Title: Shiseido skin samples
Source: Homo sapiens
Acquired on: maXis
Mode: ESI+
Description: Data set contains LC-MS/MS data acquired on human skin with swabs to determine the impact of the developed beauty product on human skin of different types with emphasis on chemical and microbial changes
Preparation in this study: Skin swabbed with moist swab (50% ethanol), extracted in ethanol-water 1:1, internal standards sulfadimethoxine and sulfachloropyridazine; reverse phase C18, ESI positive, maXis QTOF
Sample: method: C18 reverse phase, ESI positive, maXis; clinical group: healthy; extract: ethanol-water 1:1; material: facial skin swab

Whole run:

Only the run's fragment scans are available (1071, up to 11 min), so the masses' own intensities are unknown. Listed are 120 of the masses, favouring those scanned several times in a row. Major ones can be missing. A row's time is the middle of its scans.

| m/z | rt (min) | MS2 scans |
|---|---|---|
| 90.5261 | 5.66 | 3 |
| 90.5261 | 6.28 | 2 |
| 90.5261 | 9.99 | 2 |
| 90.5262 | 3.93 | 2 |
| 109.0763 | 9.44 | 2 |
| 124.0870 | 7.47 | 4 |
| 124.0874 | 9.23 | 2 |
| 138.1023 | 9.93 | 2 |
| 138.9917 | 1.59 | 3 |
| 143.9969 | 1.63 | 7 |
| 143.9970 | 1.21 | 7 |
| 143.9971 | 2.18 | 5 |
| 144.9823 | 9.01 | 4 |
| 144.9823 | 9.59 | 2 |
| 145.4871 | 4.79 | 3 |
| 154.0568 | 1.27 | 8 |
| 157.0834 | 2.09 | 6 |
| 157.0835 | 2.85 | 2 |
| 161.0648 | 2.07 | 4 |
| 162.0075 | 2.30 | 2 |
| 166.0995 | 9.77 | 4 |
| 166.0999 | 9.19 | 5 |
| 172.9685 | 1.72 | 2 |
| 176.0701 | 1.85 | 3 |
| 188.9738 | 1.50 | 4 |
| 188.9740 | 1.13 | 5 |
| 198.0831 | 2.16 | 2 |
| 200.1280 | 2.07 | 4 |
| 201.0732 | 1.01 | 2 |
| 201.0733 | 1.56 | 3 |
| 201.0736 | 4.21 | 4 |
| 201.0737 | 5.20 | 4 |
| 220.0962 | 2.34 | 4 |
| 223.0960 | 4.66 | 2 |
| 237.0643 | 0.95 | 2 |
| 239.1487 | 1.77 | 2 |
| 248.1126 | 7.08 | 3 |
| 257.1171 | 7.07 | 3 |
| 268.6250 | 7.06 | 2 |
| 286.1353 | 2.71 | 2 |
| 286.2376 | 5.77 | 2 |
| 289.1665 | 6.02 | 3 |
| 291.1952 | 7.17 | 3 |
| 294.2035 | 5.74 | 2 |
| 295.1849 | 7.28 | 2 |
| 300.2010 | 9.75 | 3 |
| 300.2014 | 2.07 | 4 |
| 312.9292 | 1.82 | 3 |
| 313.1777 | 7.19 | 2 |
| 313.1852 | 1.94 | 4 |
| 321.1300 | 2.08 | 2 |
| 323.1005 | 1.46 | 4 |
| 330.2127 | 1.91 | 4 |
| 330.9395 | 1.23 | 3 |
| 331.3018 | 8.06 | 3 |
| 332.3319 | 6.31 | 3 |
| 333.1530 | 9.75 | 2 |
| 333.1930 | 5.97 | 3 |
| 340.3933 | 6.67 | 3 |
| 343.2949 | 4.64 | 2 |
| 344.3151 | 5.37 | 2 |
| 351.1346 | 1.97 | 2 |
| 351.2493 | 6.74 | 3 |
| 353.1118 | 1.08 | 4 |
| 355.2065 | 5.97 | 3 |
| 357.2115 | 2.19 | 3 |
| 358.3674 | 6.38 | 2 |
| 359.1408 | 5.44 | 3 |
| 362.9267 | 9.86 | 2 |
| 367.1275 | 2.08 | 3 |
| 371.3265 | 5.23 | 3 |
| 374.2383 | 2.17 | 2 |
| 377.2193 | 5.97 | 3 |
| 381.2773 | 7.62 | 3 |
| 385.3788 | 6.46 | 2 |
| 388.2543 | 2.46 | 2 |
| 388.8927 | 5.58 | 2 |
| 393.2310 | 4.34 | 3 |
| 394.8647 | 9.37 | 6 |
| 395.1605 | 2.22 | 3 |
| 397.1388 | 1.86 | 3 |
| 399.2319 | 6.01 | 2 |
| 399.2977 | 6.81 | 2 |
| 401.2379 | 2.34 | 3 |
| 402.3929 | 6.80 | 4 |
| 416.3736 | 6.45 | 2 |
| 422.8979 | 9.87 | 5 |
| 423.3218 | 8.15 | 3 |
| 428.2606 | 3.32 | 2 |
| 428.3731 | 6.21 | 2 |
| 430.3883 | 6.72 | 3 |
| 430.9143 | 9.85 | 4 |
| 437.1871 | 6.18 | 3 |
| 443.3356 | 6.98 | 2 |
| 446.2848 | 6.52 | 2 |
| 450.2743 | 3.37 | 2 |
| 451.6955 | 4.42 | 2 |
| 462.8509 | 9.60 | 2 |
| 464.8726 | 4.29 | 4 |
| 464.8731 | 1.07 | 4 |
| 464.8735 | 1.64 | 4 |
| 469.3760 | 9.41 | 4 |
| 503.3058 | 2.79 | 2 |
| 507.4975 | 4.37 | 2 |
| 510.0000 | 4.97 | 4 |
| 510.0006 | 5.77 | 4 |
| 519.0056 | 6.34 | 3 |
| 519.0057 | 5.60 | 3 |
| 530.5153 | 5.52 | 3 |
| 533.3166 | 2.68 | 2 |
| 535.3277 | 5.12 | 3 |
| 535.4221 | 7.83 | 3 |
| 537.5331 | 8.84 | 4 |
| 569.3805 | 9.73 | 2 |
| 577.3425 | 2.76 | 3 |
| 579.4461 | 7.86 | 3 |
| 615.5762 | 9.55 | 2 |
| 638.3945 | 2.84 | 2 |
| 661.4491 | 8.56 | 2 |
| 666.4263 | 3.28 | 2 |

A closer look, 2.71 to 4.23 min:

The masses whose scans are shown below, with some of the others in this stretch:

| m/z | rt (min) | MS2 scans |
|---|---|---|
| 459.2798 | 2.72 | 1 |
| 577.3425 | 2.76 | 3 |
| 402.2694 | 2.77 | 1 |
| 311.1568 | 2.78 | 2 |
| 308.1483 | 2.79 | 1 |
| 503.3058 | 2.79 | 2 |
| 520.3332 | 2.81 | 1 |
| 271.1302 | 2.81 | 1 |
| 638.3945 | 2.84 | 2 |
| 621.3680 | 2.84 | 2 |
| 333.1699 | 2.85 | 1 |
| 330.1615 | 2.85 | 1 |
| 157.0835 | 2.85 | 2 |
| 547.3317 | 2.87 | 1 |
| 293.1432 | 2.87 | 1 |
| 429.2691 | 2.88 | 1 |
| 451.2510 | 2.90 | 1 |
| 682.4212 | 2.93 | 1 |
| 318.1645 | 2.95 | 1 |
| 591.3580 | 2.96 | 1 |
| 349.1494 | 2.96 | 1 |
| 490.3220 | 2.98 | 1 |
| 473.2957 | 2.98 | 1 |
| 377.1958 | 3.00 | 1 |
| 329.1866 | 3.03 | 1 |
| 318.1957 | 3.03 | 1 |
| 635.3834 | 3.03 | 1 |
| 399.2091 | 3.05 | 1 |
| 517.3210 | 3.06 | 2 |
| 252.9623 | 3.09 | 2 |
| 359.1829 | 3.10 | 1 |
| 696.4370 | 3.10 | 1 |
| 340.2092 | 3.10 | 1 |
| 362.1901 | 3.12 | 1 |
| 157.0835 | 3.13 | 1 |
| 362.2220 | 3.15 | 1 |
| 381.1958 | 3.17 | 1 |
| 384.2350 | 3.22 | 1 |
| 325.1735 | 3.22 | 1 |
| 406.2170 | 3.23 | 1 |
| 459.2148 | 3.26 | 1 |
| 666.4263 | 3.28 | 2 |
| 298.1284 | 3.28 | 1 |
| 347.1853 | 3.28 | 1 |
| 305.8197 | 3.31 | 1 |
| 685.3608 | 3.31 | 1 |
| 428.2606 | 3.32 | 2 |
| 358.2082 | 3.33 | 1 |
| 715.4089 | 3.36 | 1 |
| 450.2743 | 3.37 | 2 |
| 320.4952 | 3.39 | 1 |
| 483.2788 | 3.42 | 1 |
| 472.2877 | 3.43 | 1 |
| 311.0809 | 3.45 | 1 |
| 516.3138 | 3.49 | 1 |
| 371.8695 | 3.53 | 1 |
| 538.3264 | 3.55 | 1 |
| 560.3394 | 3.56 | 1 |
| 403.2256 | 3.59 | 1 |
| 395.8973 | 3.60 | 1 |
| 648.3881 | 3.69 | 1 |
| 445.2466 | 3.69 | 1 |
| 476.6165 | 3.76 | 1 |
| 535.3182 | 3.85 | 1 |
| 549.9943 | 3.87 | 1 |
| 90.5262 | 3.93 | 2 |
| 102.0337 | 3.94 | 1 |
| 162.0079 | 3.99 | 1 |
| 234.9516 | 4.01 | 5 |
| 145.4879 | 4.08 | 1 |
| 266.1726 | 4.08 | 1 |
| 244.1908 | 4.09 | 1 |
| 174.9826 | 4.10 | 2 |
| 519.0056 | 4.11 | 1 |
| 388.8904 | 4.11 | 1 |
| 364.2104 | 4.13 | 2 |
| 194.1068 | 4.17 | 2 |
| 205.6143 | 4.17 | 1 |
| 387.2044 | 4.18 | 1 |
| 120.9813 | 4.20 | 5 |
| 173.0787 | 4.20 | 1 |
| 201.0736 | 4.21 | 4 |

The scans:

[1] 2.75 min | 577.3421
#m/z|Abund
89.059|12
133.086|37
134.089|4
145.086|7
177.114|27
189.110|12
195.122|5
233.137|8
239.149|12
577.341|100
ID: C25H53O14+; most likely C25H52O14 as [M+H]+. No structure assigned. (p = 0.78).
Peak assignments: 577.341 C25H53O14+ precursor | 239.149 C10H23O6+ | 233.137 C11H21O5+ | 195.122 C8H19O5+ | 189.110 C9H17O4+ | 177.114 C8H17O4+ | 145.086 C7H13O3+ | 133.086 C6H13O3+ | 89.059 C4H9O2+

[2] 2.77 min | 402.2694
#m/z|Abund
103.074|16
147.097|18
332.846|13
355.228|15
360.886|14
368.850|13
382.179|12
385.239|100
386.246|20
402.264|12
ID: Best ion formula, uncertain: C17H40NO9+. This scan alone may not settle the call.

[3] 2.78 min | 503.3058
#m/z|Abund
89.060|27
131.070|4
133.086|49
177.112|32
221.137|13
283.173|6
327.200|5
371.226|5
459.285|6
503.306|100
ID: Formula C22H46O12, ion [M+H]+. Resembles undecaethylene glycol (OCCOCCOCCOCCOCCOCCOCCOCCOCCOCCOCCO) but not peak for peak; possibly an isomer. (Organic oxygen compounds > Organooxygen compounds).
Peak assignments: 503.306 C22H47O12+ precursor | 459.285 C20H43O11+ (C2H4O lost) | 327.200 C14H31O8+ | 283.173 C12H27O7+ | 221.137 C10H21O5+ | 177.112 C8H17O4+ | 133.086 C6H13O3+ | 131.070 C6H11O3+ | 89.060 C4H9O2+

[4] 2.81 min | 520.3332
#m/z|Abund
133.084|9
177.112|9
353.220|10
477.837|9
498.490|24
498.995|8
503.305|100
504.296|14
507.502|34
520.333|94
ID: Comes out with scan 3, and together they fit one molecule, C22H46O12, as [M+H]+ there and [M+NH4]+ here. [M+NH4]+ of C22H46O12; best candidate, uncertain: undecaethylene glycol, OCCOCCOCCOCCOCCOCCOCCOCCOCCOCCOCCO. This scan alone may not settle the call. (p = 0.56).
Peak assignments: 520.333 C22H50NO12+ precursor | 504.296 C21H46NO12+ (CH4 lost) | 503.305 C22H47O12+ (NH3 lost) | 177.112 C8H17O4+ | 133.084 C6H13O3+
Ranked candidates for C22H46O12 [M+NH4]+: undecaethylene glycol, OCCOCCOCCOCCOCCOCCOCCOCCOCCOCCOCCO, p=0.56 | something else, p=0.44

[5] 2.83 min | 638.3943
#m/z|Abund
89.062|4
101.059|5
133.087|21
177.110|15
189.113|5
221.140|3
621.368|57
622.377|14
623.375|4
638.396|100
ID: C27H60NO15+; most likely C27H56O15 as [M+NH4]+. No structure assigned. (p = 0.75). Class: Glycerolipids.
Peak assignments: 638.396 C27H60NO15+ precursor | 621.368 C27H57O15+ (NH3 lost) | 221.140 C10H21O5+ | 189.113 C9H17O4+ | 177.110 C8H17O4+ | 133.087 C6H13O3+ | 101.059 C5H9O2+ | 89.062 C4H9O2+

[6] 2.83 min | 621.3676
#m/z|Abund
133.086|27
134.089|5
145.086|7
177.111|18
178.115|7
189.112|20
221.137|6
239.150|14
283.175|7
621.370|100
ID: Elutes with scan 5, and the two masses fit one molecule, C27H56O15, as [M+NH4]+ there and [M+H]+ here. That would make the ion C27H57O15+.
Peak assignments: 621.370 C27H57O15+ precursor | 283.175 C12H27O7+ | 239.150 C10H23O6+ | 221.137 C10H21O5+ | 189.112 C9H17O4+ | 177.111 C8H17O4+ | 145.086 C7H13O3+ | 133.086 C6H13O3+

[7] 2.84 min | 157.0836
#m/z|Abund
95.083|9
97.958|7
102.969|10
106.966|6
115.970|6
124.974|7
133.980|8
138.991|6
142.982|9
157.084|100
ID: Best ion formula, uncertain: C6H14NaO3+. This scan alone may not settle the call.

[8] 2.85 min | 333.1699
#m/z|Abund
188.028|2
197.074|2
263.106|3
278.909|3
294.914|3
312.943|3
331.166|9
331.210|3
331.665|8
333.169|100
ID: Best ion formula, uncertain: C19H25O5+. Another ion of the same compound would help confirm this.

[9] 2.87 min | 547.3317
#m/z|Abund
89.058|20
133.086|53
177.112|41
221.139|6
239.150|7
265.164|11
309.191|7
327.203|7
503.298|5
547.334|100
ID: [M+H]+ of C24H50O13; best candidate, uncertain: dodecaethylene glycol, OCCOCCOCCOCCOCCOCCOCCOCCOCCOCCOCCOCCO. (p = 0.67). Class: Organooxygen compounds.
Peak assignments: 547.334 C24H51O13+ precursor | 327.203 C14H31O8+ | 309.191 C14H29O7+ | 265.164 C12H25O6+ | 239.150 C10H23O6+ | 221.139 C10H21O5+ | 177.112 C8H17O4+ | 133.086 C6H13O3+ | 89.058 C4H9O2+
Ranked candidates for C24H50O13 [M+H]+: dodecaethylene glycol, OCCOCCOCCOCCOCCOCCOCCOCCOCCOCCOCCOCCO, p=0.67 | something else, p=0.33

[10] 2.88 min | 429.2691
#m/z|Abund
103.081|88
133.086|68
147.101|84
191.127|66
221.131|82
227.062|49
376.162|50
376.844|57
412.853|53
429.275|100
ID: Best ion formula, uncertain: C19H41O10+. This scan alone may not settle the call. Some main peaks are unassigned, so the spectrum may be mixed.

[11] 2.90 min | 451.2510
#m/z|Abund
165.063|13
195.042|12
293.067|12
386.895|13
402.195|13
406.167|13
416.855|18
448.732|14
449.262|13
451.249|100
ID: The ion is C19H40NaO10+. Another ion of the same compound would help confirm this. Some main peaks are unassigned, so the spectrum may be mixed.

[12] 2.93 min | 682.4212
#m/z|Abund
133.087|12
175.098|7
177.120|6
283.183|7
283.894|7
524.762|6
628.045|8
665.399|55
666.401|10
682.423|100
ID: C29H64NO16+; most likely C29H60O16 as [M+NH4]+. No structure assigned. This scan alone may not settle the call. (p = 0.71).
Peak assignments: 682.423 C29H64NO16+ precursor | 665.399 C29H61O16+ (NH3 lost) | 175.098 C8H15O4+ | 133.087 C6H13O3+

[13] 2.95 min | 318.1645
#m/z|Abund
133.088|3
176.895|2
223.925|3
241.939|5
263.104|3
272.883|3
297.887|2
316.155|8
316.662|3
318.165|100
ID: Best ion formula, uncertain: C16H25NNaO4+. Another ion of the same compound would help confirm this.

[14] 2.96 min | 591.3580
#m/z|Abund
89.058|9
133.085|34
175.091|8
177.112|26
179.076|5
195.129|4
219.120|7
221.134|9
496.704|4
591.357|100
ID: Likely HO-PEG13-OH, OCCOCCOCCOCCOCCOCCOCCOCCOCCOCCOCCOCCOCCO (C26H54O14, [M+H]+). (p = 0.83). Class: Organooxygen compounds.
Peak assignments: 591.357 C26H55O14+ precursor | 221.134 C17H17+ | 177.112 C8H17O4+ | 133.085 C6H13O3+ | 89.058 C4H9O2+
Ranked candidates for C26H54O14 [M+H]+: HO-PEG13-OH, OCCOCCOCCOCCOCCOCCOCCOCCOCCOCCOCCOCCOCCO, p=0.83 | something else, p=0.17

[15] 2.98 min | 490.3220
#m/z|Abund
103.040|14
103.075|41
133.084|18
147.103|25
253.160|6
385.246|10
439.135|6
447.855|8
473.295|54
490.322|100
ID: C21H48NO11+; most likely C21H44O11 as [M+NH4]+. No structure assigned. (p = 0.75).
Peak assignments: 490.322 C21H48NO11+ precursor | 473.295 C21H45O11+ (NH3 lost) | 385.246 C17H37O9+ | 253.160 C18H21O+ | 147.103 C7H15O3+ | 103.075 C5H11O2+ | 103.040 C4H7O3+
Ranked candidates for C21H44O11 [M+NH4]+: COCCOCCOCCOCCOCCOCCOCCOCCOCCOCCO, p=0.48 | OCCCOCCOCCOCCOCCOCCOCCOCCOCCOCCO (in silico), p=0.03 | something else, p=0.49

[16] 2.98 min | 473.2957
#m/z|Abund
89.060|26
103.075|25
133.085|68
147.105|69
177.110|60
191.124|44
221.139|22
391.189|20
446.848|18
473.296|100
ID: Elutes with scan 15, and together they fit one molecule, C21H44O11, as [M+NH4]+ there and [M+H]+ here. The ion is then C21H45O11+.

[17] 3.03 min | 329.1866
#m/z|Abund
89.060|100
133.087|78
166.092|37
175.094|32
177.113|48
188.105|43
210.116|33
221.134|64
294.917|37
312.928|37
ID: Low-mass fragments fit 89.060 C4H9O2+. Often a marker: 89.060 (polyethylene glycol unit); isomers are possible.

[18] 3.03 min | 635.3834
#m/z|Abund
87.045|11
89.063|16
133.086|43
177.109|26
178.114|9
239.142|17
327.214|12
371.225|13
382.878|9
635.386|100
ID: Likely HO-PEG14-OH, OCCOCCOCCOCCOCCOCCOCCOCCOCCOCCOCCOCCOCCOCCO (C28H58O15, [M+H]+).

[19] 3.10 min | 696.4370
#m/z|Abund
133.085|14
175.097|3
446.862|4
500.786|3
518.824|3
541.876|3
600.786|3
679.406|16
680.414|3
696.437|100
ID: Best ion formula, uncertain: C30H66NO16+.

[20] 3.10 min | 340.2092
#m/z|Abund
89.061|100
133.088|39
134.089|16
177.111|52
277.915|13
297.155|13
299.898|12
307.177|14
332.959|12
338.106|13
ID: Low-mass fragments fit 89.061 C4H9O2+. Often a marker: 89.061 (polyethylene glycol unit); isomers are possible. Tentative formulas, best first: C18H30NO5+, score 0.10.

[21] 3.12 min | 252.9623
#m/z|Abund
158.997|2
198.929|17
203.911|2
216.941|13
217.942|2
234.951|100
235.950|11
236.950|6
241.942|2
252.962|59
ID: Reads as inorganic or metal-containing ion. (p = 0.80)

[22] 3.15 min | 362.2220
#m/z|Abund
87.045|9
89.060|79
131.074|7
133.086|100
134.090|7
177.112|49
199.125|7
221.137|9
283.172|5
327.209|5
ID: Low-mass fragments fit 89.060 C4H9O2+, 87.045 C4H7O2+. Often a marker: 89.060 (polyethylene glycol unit); isomers are possible.

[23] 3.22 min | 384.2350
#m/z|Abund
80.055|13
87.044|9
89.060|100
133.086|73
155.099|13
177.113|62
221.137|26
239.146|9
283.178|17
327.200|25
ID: C18H35NNaO6+; most likely C18H35NO6 as [M+Na]+. No structure assigned. Another ion of the same compound would help confirm this. (p = 0.74).
Peak assignments: 239.146 C10H23O6+ | 221.137 C10H21O5+ | 177.113 C8H17O4+ | 133.086 C6H13O3+ | 89.060 C4H9O2+ | 87.044 C4H7O2+

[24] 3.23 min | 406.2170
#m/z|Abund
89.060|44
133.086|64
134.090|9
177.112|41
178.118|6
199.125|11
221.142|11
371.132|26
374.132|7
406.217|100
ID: Comes out with scan 23, and together they fit one molecule, C18H35NO6, as [M+Na]+ there and [M+2Na-H]+ here. Without that clue: Low-mass fragments fit 89.060 C4H9O2+. Often a marker: 89.060 (polyethylene glycol unit); isomers are possible.

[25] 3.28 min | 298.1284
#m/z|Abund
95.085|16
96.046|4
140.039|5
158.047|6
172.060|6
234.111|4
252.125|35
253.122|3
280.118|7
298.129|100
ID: Best ion formula, uncertain: C14H20NO6+. (p = 0.51).
Peak assignments: 298.129 C14H20NO6+ precursor | 280.118 C14H18NO5+ (H2O lost) | 252.125 C13H18NO4+ (CH2O2 lost) | 234.111 C13H16NO3+ (CH2O2 + H2O lost) | 172.060 C7H10NO4+ | 158.047 C6H8NO4+ | 96.046 C5H6NO+ | 95.085 C7H11+

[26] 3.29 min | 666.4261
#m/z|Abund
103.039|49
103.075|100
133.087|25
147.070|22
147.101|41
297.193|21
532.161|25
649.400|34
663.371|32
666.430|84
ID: C29H64NO15+; most likely C29H60O15 as [M+NH4]+. No structure assigned.

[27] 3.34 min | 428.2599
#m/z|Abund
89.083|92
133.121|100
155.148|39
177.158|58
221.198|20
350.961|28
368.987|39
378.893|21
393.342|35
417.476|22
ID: Low-mass fragments fit 133.121 C7H17O2+.

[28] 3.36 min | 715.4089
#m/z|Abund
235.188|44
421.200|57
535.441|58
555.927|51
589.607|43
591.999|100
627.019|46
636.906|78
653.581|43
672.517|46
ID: Best ion formula, uncertain: C31H64NaO16+. Another ion of the same compound would help confirm this.

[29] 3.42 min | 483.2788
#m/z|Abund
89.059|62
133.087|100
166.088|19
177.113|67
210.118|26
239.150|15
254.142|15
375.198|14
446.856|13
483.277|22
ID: Low-mass fragments fit 89.059 C4H9O2+. Often a marker: 89.059 (polyethylene glycol unit); isomers are possible.

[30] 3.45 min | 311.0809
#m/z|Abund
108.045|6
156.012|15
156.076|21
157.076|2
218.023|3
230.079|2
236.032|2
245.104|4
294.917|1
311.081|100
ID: Likely Sulfadimethoxine, COc1cc(NS(=O)(=O)c2ccc(N)cc2)nc(OC)n1 (C12H14N4O4S, [M+H]+). (p = 0.76). Class: Benzene and substituted derivatives.
Peak assignments: 311.081 C12H15N4O4S+ precursor | 245.104 C12H13N4O2+ (H2O2S lost) | 218.023 C6H8N3O4S+ (C6H7N lost) | 156.076 C6H10N3O2+ | 156.012 C6H6NO2S+ | 108.045 C6H6NO+
Ranked candidates for C12H14N4O4S [M+H]+: Sulfadimethoxine, COc1cc(NS(=O)(=O)c2ccc(N)cc2)nc(OC)n1, p=0.76 | sulphamoprine, COc1cc(OC)nc(NS(=O)(=O)c2ccc(N)cc2)n1, p=0.09 | Sulfadoxine, COc1ncnc(NS(=O)(=O)c2ccc(N)cc2)c1OC, p=0.05 | something else, p=0.10

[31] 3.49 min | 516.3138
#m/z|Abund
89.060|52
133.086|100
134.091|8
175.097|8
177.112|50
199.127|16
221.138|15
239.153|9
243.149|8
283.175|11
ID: Low-mass fragments fit 89.060 C4H9O2+. Often a marker: 89.060 (polyethylene glycol unit); isomers are possible.

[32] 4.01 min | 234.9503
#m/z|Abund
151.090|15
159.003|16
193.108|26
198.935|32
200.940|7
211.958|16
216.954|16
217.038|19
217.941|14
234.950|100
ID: Reads as inorganic or metal-containing ion. This scan alone may not settle the call. (p = 0.75)

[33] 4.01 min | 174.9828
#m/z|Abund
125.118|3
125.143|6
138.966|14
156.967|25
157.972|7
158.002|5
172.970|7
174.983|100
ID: Reads as inorganic or metal-containing ion. This scan alone may not settle the call. (p = 0.77)

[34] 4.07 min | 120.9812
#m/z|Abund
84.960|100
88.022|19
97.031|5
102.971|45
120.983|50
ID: Reads as inorganic or metal-containing ion. This scan alone may not settle the call. (p = 0.77)

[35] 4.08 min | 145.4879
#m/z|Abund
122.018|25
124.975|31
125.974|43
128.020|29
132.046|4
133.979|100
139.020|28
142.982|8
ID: Reads as inorganic or metal-containing ion. (p = 0.80)

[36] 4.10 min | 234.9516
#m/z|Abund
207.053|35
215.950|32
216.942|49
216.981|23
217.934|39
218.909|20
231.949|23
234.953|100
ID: Reads as inorganic or metal-containing ion. This scan alone may not settle the call. (p = 0.78)

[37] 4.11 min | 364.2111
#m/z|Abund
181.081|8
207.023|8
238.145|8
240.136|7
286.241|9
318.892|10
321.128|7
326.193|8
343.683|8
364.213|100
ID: Best ion formula, uncertain: C20H30NO5+. Another ion of the same compound would help confirm this.

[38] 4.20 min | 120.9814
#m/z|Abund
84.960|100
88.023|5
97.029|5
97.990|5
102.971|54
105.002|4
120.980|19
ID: Reads as inorganic or metal-containing ion. This scan alone may not settle the call. (p = 0.74)

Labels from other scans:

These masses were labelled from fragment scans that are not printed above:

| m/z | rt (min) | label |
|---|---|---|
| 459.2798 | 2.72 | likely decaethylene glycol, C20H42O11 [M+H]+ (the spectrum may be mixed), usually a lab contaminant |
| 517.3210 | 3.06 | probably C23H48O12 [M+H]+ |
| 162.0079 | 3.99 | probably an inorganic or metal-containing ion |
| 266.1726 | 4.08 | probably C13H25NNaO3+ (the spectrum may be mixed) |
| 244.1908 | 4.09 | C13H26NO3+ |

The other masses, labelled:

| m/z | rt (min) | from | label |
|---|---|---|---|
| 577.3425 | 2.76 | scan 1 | probably C25H52O14 [M+H]+, in a PEG-type series, so probably a contaminant |
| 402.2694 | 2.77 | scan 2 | tentatively C17H40NO9+ |
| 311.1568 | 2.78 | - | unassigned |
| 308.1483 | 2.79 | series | probably an ethoxylated polymer, in a series with steps of C2H4O |
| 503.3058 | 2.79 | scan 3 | tentatively undecaethylene glycol or an isomer, C22H46O12 [M+H]+, usually a lab contaminant |
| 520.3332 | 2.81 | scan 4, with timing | probably [M+NH4]+ of the molecule that gives 503.3058 (tentatively undecaethylene glycol or an isomer), usually a lab contaminant |
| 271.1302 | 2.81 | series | probably an ethoxylated polymer, in a series with steps of C2H4O |
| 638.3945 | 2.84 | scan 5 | probably C27H56O15 [M+NH4]+ |
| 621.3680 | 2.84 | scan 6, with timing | probably [M+H]+ of the molecule that gives 638.3945 (C27H56O15) |
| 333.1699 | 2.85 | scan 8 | tentatively C19H25O5+ |
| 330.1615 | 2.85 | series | probably an ethoxylated polymer, in a series with steps of C2H4O |
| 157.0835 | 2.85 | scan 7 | tentatively C6H14NaO3+ |
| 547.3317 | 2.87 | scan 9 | tentatively dodecaethylene glycol, C24H50O13 [M+H]+, usually a lab contaminant |
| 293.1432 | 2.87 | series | probably an ethoxylated polymer, in a series with steps of C2H4O |
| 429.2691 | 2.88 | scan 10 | tentatively C19H41O10+ (the spectrum may be mixed) |
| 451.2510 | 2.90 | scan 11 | probably C19H40NaO10+ (the spectrum may be mixed) |
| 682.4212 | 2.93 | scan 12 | probably C29H60O16 [M+NH4]+ |
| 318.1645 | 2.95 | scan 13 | tentatively C16H25NNaO4+ |
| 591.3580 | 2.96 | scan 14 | likely HO-PEG13-OH, C26H54O14 [M+H]+, usually a lab contaminant |
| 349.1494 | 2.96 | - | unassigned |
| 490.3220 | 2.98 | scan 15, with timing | probably [M+NH4]+ of the molecule that gives 473.2957 (C21H44O11) |
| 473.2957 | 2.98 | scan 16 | probably C21H44O11 [M+H]+ (the spectrum may be mixed) |
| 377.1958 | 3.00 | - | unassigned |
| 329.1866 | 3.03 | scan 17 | unassigned |
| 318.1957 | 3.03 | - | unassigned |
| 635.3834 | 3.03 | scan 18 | likely HO-PEG14-OH, C28H58O15 [M+H]+, usually a lab contaminant |
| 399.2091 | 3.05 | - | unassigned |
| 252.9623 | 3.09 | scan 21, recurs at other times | probably an inorganic or metal-containing ion (perhaps background, or a peak's tail) |
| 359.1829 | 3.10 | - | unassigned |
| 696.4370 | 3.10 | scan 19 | tentatively C30H66NO16+ |
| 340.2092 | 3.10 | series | probably an ethoxylated polymer, in a series with steps of C2H4O |
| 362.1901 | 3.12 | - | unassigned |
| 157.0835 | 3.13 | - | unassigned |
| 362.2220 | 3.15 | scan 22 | unassigned |
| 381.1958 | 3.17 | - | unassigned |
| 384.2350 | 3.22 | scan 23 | probably C18H35NO6 [M+Na]+, in a PEG-type series, so probably a contaminant |
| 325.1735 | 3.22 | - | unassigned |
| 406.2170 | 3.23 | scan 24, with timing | probably [M+2Na-H]+ of the molecule that gives 384.2350 (C18H35NO6), in a PEG-type series, so probably a contaminant |
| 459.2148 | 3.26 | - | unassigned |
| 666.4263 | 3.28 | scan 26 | probably C29H60O15 [M+NH4]+ |
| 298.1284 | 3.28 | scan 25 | tentatively C14H20NO6+ |
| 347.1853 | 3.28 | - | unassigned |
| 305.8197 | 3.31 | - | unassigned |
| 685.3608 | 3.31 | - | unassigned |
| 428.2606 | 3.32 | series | probably an ethoxylated polymer, in a series with steps of C2H4O |
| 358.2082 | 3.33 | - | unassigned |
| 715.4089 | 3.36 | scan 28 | tentatively C31H64NaO16+ |
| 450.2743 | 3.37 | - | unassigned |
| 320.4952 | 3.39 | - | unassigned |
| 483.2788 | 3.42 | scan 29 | unassigned |
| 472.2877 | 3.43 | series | probably an ethoxylated polymer, in a series with steps of C2H4O |
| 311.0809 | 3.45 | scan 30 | likely Sulfadimethoxine, C12H14N4O4S [M+H]+, often an added standard |
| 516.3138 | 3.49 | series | probably an ethoxylated polymer, in a series with steps of C2H4O |
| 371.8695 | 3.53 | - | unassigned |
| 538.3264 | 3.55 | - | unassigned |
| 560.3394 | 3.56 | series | probably an ethoxylated polymer, in a series with steps of C2H4O |
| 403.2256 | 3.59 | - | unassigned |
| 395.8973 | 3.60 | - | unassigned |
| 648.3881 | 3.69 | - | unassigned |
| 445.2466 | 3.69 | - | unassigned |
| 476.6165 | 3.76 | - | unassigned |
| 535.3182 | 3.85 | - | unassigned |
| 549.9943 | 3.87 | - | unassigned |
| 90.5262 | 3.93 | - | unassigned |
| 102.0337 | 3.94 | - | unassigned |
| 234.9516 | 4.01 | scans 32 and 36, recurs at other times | probably an inorganic or metal-containing ion (perhaps background, or a peak's tail) |
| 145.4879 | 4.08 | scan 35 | probably an inorganic or metal-containing ion |
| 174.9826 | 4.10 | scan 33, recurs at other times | probably an inorganic or metal-containing ion (perhaps background, or a peak's tail) |
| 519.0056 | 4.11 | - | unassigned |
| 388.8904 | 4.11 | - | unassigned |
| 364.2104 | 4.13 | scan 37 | tentatively C20H30NO5+ |
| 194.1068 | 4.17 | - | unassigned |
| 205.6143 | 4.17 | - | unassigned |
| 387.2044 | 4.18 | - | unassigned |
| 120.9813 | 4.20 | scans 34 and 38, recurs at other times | probably an inorganic or metal-containing ion (perhaps background, or a peak's tail) |
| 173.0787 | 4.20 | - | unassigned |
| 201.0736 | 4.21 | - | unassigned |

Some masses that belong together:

- At 2.79 min, 2 masses probably come from one molecule, tentatively undecaethylene glycol or an isomer (C22H46O12), usually a lab contaminant: 503.3058 [M+H]+ and 520.3332 [M+NH4]+.
- At 2.84 min, 2 masses probably come from one molecule, C27H56O15: 638.3945 [M+NH4]+ and 621.3680 [M+H]+.
- At 2.98 min, 2 masses probably come from one molecule, C21H44O11: 473.2957 [M+H]+ and 490.3220 [M+NH4]+.
- At 3.22 min, 2 masses probably come from one molecule, C18H35NO6, in a PEG-type series, so probably a contaminant: 384.2350 [M+Na]+ and 406.2170 [M+2Na-H]+.